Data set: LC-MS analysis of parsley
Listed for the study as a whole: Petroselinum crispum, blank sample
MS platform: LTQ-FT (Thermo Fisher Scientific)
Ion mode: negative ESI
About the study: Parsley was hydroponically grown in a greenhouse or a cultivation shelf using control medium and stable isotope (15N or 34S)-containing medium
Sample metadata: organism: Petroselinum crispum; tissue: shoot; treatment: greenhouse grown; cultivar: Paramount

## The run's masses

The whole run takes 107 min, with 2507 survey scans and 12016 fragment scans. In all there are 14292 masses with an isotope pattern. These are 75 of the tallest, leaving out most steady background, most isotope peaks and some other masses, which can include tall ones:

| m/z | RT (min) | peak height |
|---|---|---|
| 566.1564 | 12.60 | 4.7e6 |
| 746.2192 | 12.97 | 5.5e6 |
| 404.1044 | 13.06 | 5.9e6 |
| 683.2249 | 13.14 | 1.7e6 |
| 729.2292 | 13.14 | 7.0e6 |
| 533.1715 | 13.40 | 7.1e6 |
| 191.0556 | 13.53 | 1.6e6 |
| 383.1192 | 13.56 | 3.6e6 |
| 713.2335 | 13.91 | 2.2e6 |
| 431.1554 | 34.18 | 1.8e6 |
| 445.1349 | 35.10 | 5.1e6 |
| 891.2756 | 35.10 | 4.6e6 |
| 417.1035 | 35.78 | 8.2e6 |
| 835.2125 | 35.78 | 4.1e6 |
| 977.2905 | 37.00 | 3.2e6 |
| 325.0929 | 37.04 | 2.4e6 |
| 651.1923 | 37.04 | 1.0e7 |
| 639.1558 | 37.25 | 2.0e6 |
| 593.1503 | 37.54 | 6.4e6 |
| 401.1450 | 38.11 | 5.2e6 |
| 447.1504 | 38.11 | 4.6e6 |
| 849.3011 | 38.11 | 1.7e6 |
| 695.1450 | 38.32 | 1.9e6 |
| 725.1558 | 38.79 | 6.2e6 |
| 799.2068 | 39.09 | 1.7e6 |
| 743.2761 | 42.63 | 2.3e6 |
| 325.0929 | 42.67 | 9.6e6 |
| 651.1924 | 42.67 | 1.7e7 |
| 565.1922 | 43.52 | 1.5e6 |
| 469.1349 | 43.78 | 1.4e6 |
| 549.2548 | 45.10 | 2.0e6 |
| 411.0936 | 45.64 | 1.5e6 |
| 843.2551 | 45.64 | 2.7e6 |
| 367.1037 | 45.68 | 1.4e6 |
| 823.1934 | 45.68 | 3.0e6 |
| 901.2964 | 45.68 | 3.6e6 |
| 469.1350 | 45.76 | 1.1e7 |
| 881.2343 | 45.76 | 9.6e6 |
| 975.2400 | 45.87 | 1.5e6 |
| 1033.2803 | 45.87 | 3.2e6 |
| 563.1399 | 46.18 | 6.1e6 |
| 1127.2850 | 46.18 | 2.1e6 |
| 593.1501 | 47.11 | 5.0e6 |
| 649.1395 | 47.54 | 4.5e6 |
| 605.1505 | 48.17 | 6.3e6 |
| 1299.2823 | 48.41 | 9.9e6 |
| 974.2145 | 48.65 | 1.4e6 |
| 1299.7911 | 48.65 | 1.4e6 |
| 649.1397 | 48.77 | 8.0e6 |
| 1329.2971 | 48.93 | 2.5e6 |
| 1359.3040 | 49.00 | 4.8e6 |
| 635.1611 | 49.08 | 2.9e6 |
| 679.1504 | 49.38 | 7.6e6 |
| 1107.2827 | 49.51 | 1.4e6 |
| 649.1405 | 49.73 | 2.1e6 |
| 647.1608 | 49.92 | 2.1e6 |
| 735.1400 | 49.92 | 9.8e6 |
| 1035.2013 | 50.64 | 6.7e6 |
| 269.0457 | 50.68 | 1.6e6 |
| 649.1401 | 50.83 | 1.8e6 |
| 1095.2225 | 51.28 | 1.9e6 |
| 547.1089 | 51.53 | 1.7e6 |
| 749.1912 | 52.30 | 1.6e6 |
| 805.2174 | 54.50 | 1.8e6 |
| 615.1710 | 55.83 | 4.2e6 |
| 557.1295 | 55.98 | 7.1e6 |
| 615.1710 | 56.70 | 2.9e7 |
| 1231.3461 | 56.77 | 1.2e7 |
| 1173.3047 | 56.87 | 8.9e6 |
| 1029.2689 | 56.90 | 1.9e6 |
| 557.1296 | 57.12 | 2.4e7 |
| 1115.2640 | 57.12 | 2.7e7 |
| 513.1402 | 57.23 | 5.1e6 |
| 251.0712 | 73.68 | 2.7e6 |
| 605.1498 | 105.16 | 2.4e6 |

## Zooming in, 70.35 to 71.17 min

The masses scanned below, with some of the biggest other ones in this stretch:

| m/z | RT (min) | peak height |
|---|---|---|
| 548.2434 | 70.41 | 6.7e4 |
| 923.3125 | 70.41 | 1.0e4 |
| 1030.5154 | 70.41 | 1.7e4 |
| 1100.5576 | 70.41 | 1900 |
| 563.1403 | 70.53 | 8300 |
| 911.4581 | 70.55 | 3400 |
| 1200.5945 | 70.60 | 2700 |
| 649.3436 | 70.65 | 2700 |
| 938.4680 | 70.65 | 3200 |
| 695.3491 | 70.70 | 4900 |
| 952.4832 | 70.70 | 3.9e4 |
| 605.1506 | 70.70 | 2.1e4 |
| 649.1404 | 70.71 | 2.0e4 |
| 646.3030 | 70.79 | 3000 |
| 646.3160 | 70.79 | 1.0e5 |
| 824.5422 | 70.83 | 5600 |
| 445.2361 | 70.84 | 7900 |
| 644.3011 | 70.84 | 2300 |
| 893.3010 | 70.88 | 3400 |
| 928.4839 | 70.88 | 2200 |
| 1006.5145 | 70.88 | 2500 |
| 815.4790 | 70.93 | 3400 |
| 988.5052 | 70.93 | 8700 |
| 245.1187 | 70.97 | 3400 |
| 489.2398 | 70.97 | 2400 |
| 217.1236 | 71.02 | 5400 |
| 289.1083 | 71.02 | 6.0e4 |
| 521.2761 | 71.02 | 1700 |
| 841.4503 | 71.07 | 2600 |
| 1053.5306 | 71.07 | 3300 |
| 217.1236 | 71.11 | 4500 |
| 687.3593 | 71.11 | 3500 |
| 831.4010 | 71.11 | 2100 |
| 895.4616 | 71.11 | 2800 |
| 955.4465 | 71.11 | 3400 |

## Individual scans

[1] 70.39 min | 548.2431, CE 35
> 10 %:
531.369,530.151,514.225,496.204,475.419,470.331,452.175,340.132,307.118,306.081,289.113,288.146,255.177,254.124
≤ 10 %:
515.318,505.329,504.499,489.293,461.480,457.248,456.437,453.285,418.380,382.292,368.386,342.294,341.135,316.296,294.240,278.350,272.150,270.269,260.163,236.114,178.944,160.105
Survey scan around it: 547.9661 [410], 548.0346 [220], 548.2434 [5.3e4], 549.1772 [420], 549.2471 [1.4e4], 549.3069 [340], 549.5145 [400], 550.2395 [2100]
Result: Candidate ion formulas, none certain: C27H38N3O7S- 0.30. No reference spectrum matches.

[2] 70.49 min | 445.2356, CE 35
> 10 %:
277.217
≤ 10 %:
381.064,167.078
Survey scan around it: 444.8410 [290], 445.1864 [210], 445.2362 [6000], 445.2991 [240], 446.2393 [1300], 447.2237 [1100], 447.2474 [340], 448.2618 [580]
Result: Ion formula probably C20H39NaO7P-. This ion alone may not settle the call.
Assigned peaks: 277.217: C18H29O2-

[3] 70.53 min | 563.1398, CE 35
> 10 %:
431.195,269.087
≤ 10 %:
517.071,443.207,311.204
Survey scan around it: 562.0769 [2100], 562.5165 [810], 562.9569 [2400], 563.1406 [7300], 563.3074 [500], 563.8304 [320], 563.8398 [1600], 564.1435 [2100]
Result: Ion formula probably C26H27O14-.

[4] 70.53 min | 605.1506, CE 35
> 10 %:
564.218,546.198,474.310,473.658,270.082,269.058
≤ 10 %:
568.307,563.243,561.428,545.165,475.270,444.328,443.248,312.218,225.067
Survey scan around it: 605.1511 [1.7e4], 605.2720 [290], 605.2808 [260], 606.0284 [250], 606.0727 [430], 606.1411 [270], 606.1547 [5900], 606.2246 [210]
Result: Ion formula probably C28H29O15-. This scan alone may not settle the call. Some main peaks are unassigned, so the spectrum may be mixed.

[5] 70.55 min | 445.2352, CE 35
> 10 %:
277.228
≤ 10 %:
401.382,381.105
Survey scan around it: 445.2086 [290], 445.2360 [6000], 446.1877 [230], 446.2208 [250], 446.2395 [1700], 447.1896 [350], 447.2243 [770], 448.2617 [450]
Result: Ion formula probably C20H39NaO7P-. This ion alone may not settle the call.

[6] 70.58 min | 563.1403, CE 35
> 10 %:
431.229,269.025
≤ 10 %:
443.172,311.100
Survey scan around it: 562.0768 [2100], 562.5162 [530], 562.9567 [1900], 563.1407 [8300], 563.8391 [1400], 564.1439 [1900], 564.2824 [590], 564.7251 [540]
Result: The ion is C26H27O14-. This scan alone may not settle the call.
Assigned peaks: 311.100: C11H19O10-

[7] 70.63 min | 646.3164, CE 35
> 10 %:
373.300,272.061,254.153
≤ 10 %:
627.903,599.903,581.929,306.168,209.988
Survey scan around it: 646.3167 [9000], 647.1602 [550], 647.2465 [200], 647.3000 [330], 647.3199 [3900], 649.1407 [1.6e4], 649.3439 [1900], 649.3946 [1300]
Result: Candidate ion formulas, none certain: C34H49NO9P- 0.31. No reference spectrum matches.

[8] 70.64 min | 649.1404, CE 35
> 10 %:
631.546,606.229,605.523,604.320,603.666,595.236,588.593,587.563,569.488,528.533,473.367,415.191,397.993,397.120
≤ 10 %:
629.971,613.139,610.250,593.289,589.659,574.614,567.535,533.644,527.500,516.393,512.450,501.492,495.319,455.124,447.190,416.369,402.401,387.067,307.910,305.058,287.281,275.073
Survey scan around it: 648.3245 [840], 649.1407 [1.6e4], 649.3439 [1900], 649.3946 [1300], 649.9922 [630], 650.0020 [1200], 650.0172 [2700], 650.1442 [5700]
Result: Ion formula probably C29H29O17-. Some main peaks are unassigned, so the spectrum may be mixed.

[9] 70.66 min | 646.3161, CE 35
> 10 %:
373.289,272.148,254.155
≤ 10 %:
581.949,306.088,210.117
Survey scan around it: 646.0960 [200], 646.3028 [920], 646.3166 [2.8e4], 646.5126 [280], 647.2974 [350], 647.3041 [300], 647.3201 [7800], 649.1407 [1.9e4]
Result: Candidate ion formulas, none certain: C33H48N3O8S- 0.13. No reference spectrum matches.

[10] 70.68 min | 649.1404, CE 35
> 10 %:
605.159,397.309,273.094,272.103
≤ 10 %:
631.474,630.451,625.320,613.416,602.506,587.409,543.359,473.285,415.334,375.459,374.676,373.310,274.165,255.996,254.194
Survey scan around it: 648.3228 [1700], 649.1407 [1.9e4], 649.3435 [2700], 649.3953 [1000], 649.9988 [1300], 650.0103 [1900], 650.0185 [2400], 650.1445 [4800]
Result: Candidate ion formulas, none certain: C21H35N2O17P2- 0.09. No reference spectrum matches.

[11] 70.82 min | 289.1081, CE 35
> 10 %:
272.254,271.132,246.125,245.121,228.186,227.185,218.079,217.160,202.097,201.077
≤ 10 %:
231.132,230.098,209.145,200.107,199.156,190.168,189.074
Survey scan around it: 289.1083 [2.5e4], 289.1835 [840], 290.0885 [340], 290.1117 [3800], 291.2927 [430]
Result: Ion formula probably C16H17O5-. Some main peaks are unassigned, so the spectrum may be mixed.

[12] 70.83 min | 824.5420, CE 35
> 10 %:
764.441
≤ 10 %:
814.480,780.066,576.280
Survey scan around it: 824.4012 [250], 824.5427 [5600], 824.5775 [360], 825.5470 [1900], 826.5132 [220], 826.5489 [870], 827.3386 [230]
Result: Ion formula probably C45H79NO10P-. This scan alone may not settle the call. Some main peaks are unassigned, so the spectrum may be mixed.

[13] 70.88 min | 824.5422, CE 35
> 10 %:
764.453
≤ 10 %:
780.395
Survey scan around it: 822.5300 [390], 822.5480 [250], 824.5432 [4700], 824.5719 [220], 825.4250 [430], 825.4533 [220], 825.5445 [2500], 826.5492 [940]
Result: Ion formula probably C45H79NO10P-. This scan alone may not settle the call. Some main peaks are unassigned, so the spectrum may be mixed.

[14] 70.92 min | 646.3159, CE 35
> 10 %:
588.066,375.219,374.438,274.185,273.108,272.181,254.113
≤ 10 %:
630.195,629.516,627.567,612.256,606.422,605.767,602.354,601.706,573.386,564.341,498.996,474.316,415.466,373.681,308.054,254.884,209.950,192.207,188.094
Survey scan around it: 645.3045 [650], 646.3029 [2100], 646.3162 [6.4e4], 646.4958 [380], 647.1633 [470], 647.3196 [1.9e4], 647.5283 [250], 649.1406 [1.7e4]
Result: Candidate ion formulas, none certain: C33H48N3O8S- 0.21. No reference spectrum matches.

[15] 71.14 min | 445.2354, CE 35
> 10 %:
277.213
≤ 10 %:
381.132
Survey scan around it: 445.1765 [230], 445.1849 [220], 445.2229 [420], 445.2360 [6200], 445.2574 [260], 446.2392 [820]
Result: Candidate ion formulas, none certain: C24H33N2O6- 0.19. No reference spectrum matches.

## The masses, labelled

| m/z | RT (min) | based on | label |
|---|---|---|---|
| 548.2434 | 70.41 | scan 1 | unassigned |
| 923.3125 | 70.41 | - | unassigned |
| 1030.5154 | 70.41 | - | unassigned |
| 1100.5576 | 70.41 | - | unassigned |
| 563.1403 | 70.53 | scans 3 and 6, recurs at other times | tentatively C26H27O14- (perhaps background, or a peak's tail) |
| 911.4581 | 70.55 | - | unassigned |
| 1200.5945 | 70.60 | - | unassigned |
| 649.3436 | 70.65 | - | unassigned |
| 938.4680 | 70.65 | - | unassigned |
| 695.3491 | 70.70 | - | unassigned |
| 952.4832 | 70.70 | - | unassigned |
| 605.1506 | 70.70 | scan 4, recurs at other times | tentatively C28H29O15- (the spectrum may be mixed) (perhaps background, or a peak's tail) |
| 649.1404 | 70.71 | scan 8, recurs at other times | tentatively C29H29O17- (the spectrum may be mixed) (perhaps background, or a peak's tail) |
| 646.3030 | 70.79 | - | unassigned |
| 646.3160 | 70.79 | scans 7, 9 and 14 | unassigned |
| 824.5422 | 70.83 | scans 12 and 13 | tentatively C45H79NO10P- (the spectrum may be mixed) |
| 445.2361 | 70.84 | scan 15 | unassigned |
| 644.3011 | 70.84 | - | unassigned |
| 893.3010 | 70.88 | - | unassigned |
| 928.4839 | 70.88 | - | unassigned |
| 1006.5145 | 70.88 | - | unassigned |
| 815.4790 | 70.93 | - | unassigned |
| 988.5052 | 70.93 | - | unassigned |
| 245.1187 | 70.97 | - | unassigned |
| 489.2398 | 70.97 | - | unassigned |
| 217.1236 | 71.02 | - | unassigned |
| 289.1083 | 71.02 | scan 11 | tentatively C16H17O5- (the spectrum may be mixed) |
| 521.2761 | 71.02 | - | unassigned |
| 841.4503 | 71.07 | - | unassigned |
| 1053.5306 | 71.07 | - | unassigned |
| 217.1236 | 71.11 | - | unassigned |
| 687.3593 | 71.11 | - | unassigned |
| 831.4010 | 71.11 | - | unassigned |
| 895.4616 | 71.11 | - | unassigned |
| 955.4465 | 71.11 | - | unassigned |